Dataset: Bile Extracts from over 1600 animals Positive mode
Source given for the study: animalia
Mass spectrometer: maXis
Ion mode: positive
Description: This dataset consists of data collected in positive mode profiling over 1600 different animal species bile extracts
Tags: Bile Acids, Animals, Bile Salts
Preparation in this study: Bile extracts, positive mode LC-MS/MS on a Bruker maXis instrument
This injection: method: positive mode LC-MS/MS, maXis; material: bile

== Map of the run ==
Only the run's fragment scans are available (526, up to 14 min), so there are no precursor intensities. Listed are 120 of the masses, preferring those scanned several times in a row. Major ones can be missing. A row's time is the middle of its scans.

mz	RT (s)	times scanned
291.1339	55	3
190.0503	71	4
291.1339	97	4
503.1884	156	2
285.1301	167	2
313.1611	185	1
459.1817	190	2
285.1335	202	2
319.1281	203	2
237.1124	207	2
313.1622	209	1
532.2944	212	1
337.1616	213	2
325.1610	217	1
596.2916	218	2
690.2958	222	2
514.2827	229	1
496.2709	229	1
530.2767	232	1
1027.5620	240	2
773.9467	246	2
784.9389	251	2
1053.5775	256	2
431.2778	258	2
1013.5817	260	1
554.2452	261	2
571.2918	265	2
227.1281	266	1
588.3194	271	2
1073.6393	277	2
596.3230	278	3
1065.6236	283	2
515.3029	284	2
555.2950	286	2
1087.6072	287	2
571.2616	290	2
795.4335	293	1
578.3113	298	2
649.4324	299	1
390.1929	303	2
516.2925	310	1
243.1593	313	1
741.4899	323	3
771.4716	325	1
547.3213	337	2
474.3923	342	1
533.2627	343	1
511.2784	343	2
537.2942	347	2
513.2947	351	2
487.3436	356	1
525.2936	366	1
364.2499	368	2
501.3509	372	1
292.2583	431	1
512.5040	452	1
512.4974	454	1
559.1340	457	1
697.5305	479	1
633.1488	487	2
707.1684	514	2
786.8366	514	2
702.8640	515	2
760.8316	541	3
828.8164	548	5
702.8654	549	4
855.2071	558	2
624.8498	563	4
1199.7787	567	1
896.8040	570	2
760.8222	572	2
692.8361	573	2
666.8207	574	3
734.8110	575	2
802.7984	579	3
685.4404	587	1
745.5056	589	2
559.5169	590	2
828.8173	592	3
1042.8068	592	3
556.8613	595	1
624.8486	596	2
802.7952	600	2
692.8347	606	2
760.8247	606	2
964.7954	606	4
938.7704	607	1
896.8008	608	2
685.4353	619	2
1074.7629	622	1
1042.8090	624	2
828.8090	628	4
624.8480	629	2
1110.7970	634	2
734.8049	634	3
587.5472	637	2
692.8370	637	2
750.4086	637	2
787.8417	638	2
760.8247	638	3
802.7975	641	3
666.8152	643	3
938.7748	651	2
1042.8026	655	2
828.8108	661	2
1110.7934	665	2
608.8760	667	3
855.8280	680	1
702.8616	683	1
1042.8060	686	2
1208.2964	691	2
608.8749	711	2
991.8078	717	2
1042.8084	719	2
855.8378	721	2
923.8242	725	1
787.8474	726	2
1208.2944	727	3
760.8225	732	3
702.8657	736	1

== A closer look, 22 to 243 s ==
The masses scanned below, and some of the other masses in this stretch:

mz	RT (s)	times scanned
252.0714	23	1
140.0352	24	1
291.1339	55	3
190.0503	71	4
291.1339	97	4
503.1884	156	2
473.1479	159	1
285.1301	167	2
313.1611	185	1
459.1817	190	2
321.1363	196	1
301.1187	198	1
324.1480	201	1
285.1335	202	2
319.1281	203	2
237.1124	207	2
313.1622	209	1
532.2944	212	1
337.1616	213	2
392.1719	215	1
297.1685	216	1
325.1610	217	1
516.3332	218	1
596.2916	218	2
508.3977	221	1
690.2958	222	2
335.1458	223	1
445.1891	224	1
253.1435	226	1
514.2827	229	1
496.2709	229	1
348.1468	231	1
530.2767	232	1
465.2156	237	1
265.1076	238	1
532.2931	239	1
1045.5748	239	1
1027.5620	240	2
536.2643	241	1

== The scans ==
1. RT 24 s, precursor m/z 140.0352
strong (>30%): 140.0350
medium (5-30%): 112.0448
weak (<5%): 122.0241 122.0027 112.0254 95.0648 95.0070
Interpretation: Best ion formula, uncertain: C6H6NO3+. Possibly formed in the source.

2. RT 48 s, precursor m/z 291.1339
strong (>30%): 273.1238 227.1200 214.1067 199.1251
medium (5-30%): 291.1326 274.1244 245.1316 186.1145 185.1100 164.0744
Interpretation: Composition C15H19N2O4+; not identified further. A better scan would help confirm this.

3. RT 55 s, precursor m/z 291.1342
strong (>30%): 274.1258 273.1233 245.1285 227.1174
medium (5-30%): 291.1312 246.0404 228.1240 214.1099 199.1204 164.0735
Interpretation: C15H19N2O4+; most likely C15H18N2O4 as [M+H]+. No structure assigned. (p = 0.80).
Annotated peaks: 227.1174: C14H15N2O+ (loss of CH2O2 + H2O) | 245.1285: C14H17N2O2+ (loss of CH2O2) | 273.1233: C15H17N2O3+ (loss of H2O) | 291.1312: C15H19N2O4+ (precursor)
Possible structures for C15H18N2O4 [M+H]+ (probability): Cn1c(CCCO)c(CO)c2c1C(=O)C=C(N1CC1)C2=O: 0.07 | CC1(C)CC(=C(CO)C(=O)C(=O)O)NN1c1ccccc1 (in silico): 0.06 | not listed: 0.87

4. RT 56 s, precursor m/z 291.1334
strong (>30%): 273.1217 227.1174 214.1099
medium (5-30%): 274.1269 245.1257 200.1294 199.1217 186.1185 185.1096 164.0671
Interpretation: C15H19N2O4+; most likely C15H18N2O4 as [M+H]+. No structure assigned. (p = 0.96).
Annotated peaks: 199.1217: C13H15N2+ (loss of C2H4O4) | 227.1174: C14H15N2O+ (loss of CH2O2 + H2O) | 245.1257: C14H17N2O2+ (loss of CH2O2) | 273.1217: C15H17N2O3+ (loss of H2O)

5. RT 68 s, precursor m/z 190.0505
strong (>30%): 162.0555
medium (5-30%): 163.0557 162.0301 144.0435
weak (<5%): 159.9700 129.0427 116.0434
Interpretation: [M+H]+ of C10H7NO3, probably Kynurenic acid, O=C(O)c1cc(=O)c2ccccc2[nH]1. (p = 0.77). Class: Quinolines and derivatives.
Annotated peaks: 144.0435: C9H6NO+ (loss of CH2O2) | 162.0555: C9H8NO2+ (loss of CO)
Possible structures for C10H7NO3 [M+H]+ (probability): Kynurenic acid, O=C(O)c1cc(=O)c2ccccc2[nH]1: 0.77 | 8-hydroxy-2-quinolinecarboxylic acid, O=C(O)c1ccc2cccc(O)c2n1: 0.05 | not listed: 0.18

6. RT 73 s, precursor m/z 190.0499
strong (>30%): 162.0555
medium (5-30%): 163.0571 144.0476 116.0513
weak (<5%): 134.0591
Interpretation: Tentatively Kynurenic acid, O=C(O)c1cc(=O)c2ccccc2[nH]1 (C10H7NO3, [M+H]+). A better scan would help confirm this. (p = 0.60).
Annotated peaks: 162.0555: C9H8NO2+ (loss of CO)
Possible structures for C10H7NO3 [M+H]+ (probability): Kynurenic acid, O=C(O)c1cc(=O)c2ccccc2[nH]1: 0.60 | 8-hydroxy-2-quinolinecarboxylic acid, O=C(O)c1ccc2cccc(O)c2n1: 0.04 | not listed: 0.36

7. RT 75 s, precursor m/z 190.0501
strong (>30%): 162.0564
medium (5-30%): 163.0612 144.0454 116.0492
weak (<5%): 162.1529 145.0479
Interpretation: Composition C10H8NO3+; not identified further. A better scan would help confirm this.

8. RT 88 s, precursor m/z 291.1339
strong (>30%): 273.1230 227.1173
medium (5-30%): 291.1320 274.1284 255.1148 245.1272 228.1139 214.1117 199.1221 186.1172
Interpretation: C15H19N2O4+; most likely C15H18N2O4 as [M+H]+. No structure assigned. (p = 0.89).
Annotated peaks: 199.1221: C13H15N2+ (loss of C2H4O4) | 227.1173: C14H15N2O+ (loss of CH2O2 + H2O) | 245.1272: C14H17N2O2+ (loss of CH2O2) | 255.1148: C15H15N2O2+ (loss of 2 H2O) | 273.1230: C15H17N2O3+ (loss of H2O) | 291.1320: C15H19N2O4+ (precursor)

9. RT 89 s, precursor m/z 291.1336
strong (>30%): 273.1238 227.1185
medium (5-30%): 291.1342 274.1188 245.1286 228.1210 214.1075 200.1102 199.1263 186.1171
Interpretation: C15H19N2O4+; most likely C15H18N2O4 as [M+H]+. No structure assigned. (p = 0.92).
Annotated peaks: 214.1075: C10H16NO4+ (loss of C5H3N) | 227.1185: C14H15N2O+ (loss of CH2O2 + H2O) | 245.1286: C14H17N2O2+ (loss of CH2O2) | 273.1238: C15H17N2O3+ (loss of H2O) | 291.1342: C15H19N2O4+ (precursor)

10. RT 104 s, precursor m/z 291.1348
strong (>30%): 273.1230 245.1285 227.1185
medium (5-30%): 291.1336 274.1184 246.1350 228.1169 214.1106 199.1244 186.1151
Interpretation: C15H19N2O4+; most likely C15H18N2O4 as [M+H]+. No structure assigned. (p = 0.90).
Annotated peaks: 199.1244: C13H15N2+ (loss of C2H4O4) | 227.1185: C14H15N2O+ (loss of CH2O2 + H2O) | 245.1285: C14H17N2O2+ (loss of CH2O2) | 273.1230: C15H17N2O3+ (loss of H2O) | 291.1336: C15H19N2O4+ (precursor)

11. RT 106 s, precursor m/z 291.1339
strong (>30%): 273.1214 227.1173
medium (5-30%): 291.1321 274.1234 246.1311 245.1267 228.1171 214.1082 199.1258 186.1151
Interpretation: C15H19N2O4+; most likely C15H18N2O4 as [M+H]+. No structure assigned. (p = 0.91).
Annotated peaks: 214.1082: C10H16NO4+ (loss of C5H3N) | 227.1173: C14H15N2O+ (loss of CH2O2 + H2O) | 245.1267: C14H17N2O2+ (loss of CH2O2) | 273.1214: C15H17N2O3+ (loss of H2O) | 291.1321: C15H19N2O4+ (precursor)

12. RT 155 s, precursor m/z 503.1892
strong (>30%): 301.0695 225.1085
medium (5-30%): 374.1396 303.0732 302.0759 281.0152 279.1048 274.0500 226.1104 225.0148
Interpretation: Best ion formula, uncertain: C22H32KN4O7+. This ion alone may not settle the call. (p = 0.50).
Annotated peaks: 225.1085: C7H17N2O6+ | 279.1048: C7H20KN4O5+

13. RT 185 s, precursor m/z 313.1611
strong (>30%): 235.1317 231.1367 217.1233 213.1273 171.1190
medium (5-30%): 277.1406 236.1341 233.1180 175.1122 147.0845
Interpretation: Losses from the precursor: 2 H2O to 277.1406. No confident formula. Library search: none.

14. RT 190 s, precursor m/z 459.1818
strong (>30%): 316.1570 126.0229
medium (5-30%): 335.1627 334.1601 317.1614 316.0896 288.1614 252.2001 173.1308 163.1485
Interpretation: C17H35N2O8S2+; most likely C17H34N2O8S2 as [M+H]+. No structure assigned. (p = 0.90).
Annotated peaks: 126.0229: C2H8NO3S+ | 163.1485: C12H19+ | 173.1308: C13H17+ | 288.1614: C14H26NO3S+ | 316.0896: C10H22NO6S2+ | 316.1570: C15H26NO4S+
Possible structures for C17H34N2O8S2 [M+H]+ (probability): O=C(CCCCCCCCCCCC(=O)NCCS(=O)(=O)O)NCCS(=O)(=O)O (in silico): 0.20 | not listed: 0.80

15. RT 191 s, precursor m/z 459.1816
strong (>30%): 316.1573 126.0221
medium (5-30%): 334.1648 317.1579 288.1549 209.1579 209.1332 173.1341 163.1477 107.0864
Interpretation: C17H35N2O8S2+; most likely C17H34N2O8S2 as [M+H]+. No structure assigned. A better scan would help confirm this. (p = 0.87).
Annotated peaks: 107.0864: C8H11+ | 126.0221: C2H8NO3S+ | 163.1477: C12H19+ | 173.1341: C10H21S+ | 316.1573: C15H26NO4S+ | 334.1648: C15H28NO5S+
Possible structures for C17H34N2O8S2 [M+H]+ (probability): O=C(CCCCCCCCCCCC(=O)NCCS(=O)(=O)O)NCCS(=O)(=O)O (in silico): 0.16 | not listed: 0.84

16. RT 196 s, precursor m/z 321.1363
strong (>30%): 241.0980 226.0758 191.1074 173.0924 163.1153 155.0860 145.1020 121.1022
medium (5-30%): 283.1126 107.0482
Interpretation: Low-mass fragments fit 155.0860 C12H11+, 121.1022 C9H13+. No confident formula. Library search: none.

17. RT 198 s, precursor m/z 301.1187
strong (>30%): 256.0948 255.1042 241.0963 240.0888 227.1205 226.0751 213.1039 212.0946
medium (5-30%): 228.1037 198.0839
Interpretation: Composition C16H17N2O4+; not identified further. (p = 1.00).
Annotated peaks: 213.1039: C13H13N2O+ (loss of C3H4O3) | 228.1037: C14H14NO2+ (loss of C2H3NO2) | 241.0963: C14H13N2O2+ (loss of C2H4O2) | 256.0948: C15H14NO3+ (loss of CH3NO)
Possible structures for C16H16N2O4 [M+H]+ (probability): C=CC1=C(C)C(=CC2=NC(=O)C(CCC(=O)O)=C2C)NC1=O: 0.14 | CCc1cc(=O)n(C)c2c1C(=O)C1=C(NC(O)C=C1C)C2=O: 0.04 | not listed: 0.82

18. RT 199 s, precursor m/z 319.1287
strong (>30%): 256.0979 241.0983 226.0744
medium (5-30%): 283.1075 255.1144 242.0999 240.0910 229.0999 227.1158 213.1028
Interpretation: C16H19N2O5+; most likely C16H18N2O5 as [M+H]+. No structure assigned. (p = 0.93).
Annotated peaks: 213.1028: C13H13N2O+ | 227.1158: C14H15N2O+ (loss of C2H4O4) | 241.0983: C14H13N2O2+ (loss of C2H6O3) | 255.1144: C15H15N2O2+ (loss of CH2O2 + H2O) | 256.0979: C15H14NO3+ (loss of CH5NO2) | 283.1075: C16H15N2O3+ (loss of 2 H2O)
Possible structures for C16H18N2O5 [M+H]+ (probability): C=CC1=C(C)C(O)(C=C2NC(=O)C(CCC(=O)O)=C2C)NC1=O: 0.10 | C=CC1=C(C)C(=O)NC1(O)C=C1NC(=O)C(CCC(=O)O)=C1C: 0.08 | C=CC1=C(C)C(=O)NC1=CC1(O)NC(=O)C(CCC(=O)O)=C1C: 0.05 | not listed: 0.77

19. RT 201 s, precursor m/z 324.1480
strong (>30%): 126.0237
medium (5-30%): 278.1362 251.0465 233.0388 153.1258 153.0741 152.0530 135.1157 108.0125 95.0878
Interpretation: Best ion formula, uncertain: C13H26NO6S+. Much of the strong signal is not assigned to this ion.

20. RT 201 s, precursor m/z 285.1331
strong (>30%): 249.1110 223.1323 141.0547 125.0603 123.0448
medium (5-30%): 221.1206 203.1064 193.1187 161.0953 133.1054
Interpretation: Composition C14H21O6+; not identified further. (p = 0.99).
Annotated peaks: 123.0448: C7H7O2+ | 125.0603: C7H9O2+ | 141.0547: C7H9O3+ | 161.0953: C11H13O+ | 203.1064: C13H15O2+ | 223.1323: C13H19O3+ (loss of CH2O3) | 249.1110: C14H17O4+ (loss of 2 H2O)

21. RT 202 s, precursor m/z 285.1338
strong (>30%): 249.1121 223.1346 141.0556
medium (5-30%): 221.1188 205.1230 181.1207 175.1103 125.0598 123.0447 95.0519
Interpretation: C14H21O6+; most likely C14H20O6 as [M+H]+. No structure assigned. A better scan would help confirm this. (p = 0.88).
Annotated peaks: 123.0447: C7H7O2+ | 125.0598: C7H9O2+ | 141.0556: C7H9O3+ | 175.1103: C12H15O+ | 181.1207: C11H17O2+ | 205.1230: C13H17O2+ (loss of CH4O4) | 221.1188: C13H17O3+ (loss of CH2O2 + H2O) | 223.1346: C13H19O3+ (loss of CH2O3) | 249.1121: C14H17O4+ (loss of 2 H2O)

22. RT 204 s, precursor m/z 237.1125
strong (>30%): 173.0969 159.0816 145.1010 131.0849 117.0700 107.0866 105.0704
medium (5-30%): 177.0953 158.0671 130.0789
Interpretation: C13H17O4+; most likely C13H16O4 as [M+H]+. No structure assigned. (p = 0.72).
Annotated peaks: 105.0704: C8H9+ | 107.0866: C8H11+ | 117.0700: C9H9+ | 131.0849: C10H11+ | 145.1010: C11H13+ (loss of C2H4O4) | 159.0816: C11H11O+ (loss of C2H6O3) | 173.0969: C12H13O+ (loss of CH2O2 + H2O)

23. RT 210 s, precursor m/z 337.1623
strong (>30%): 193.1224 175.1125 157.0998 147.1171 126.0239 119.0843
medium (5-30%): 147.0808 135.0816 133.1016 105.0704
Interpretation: Losses from the precursor: C6H12O6 to 157.0998. Low-mass fragments fit 147.1171 C11H15+, 133.1016 C10H13+, 105.0704 C8H9+. No confident formula. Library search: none.

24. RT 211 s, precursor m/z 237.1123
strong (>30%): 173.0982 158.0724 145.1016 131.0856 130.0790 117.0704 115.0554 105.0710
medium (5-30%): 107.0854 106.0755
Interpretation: C13H17O4+; most likely C13H16O4 as [M+H]+. No structure assigned. (p = 0.72).
Annotated peaks: 105.0710: C8H9+ | 107.0854: C8H11+ | 115.0554: C9H7+ | 117.0704: C9H9+ | 131.0856: C10H11+ | 145.1016: C11H13+ (loss of C2H4O4)

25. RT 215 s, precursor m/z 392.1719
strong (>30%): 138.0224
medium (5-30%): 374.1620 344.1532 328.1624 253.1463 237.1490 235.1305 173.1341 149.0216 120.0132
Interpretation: Losses from the precursor: H2O to 374.1620. No confident formula. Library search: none.

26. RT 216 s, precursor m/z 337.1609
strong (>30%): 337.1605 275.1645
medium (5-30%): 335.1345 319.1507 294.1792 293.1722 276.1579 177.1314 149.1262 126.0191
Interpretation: Best ion formula, uncertain: C16H26NaO6+.

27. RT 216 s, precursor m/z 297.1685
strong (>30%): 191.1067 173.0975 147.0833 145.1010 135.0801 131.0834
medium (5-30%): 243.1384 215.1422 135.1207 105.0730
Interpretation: C16H25O5+; most likely C16H24O5 as [M+H]+. No structure assigned. Much of the strong signal is not assigned to this ion.

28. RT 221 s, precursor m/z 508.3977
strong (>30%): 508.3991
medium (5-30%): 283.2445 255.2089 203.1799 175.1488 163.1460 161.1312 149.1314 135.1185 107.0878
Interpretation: Best ion formula, uncertain: C30H54NO5+. (p = 0.87).
Annotated peaks: 149.1314: C11H17+ | 161.1312: C12H17+ | 175.1488: C13H19+ | 203.1799: C15H23+ | 255.2089: C19H27+ | 508.3991: C30H54NO5+ (precursor)

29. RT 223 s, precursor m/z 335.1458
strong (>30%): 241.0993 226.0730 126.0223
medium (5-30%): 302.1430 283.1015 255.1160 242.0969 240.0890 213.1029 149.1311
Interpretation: No confident formula. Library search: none.

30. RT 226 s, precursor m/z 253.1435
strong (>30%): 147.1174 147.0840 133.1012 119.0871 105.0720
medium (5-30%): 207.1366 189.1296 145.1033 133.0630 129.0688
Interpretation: C14H21O4+; most likely C14H20O4 as [M+H]+. No structure assigned. Much of the strong signal is not assigned to this ion.

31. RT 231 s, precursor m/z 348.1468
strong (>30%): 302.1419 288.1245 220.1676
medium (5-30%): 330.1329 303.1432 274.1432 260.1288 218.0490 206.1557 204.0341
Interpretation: Losses from the precursor: CH2O2 to 302.1419, C2H4O2 to 288.1245. No confident formula. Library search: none.

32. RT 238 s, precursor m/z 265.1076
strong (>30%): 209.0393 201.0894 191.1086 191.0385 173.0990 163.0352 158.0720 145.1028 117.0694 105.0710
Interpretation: Losses from the precursor: C2H2O3 to 191.1086. No confident formula. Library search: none.

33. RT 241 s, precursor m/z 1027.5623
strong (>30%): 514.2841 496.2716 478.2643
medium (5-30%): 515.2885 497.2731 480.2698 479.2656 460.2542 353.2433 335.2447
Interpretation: Composition C52H87N2O14S2+; not identified further. (p = 0.99) Class: Steroids and steroid derivatives.

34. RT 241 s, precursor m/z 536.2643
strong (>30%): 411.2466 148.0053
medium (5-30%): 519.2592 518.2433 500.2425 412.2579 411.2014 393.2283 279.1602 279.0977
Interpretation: C26H43NNaO7S+; most likely C26H43NO7S as [M+Na]+. No structure assigned. (p = 0.94). Class: Steroids and steroid derivatives.
Annotated peaks: 148.0053: C4H6NO3S+ | 411.2014: C25H31O3S+ | 411.2466: C24H36NaO4+

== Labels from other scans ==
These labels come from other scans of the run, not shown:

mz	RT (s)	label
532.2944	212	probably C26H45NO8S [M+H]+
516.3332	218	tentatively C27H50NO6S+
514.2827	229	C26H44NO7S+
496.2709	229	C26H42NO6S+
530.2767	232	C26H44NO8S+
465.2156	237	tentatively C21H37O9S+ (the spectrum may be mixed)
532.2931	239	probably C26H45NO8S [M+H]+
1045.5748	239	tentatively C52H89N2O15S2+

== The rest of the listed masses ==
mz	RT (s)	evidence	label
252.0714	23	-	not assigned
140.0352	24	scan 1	tentatively C6H6NO3+
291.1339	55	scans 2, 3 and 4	probably C15H18N2O4 [M+H]+
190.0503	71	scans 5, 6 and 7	likely Kynurenic acid, C10H7NO3 [M+H]+
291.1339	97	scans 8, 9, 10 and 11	probably C15H18N2O4 [M+H]+
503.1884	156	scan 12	tentatively C22H32KN4O7+
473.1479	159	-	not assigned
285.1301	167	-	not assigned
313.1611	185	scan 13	not assigned
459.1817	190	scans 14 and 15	probably C17H34N2O8S2 [M+H]+
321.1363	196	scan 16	not assigned
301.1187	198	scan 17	C16H17N2O4+
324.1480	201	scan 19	tentatively C13H26NO6S+ (the spectrum may be mixed)
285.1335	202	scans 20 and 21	probably C14H20O6 [M+H]+
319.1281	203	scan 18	probably C16H18N2O5 [M+H]+
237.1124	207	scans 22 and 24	probably C13H16O4 [M+H]+
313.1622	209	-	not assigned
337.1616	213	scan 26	tentatively C16H26NaO6+
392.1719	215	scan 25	not assigned
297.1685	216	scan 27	probably C16H24O5 [M+H]+ (the spectrum may be mixed)
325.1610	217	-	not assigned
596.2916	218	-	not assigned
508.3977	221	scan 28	tentatively C30H54NO5+
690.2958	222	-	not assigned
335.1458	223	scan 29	not assigned
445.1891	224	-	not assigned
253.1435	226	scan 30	probably C14H20O4 [M+H]+ (the spectrum may be mixed)
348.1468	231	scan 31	not assigned
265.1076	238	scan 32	not assigned
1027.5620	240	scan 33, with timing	probably [2M+H]+ of the molecule that gives 536.2643 (C26H43NO7S)
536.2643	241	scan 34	probably C26H43NO7S [M+Na]+

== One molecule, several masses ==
- At 241 s, 2 masses probably come from one molecule, C26H43NO7S: 536.2643 [M+Na]+ and 1027.5620 [2M+H]+.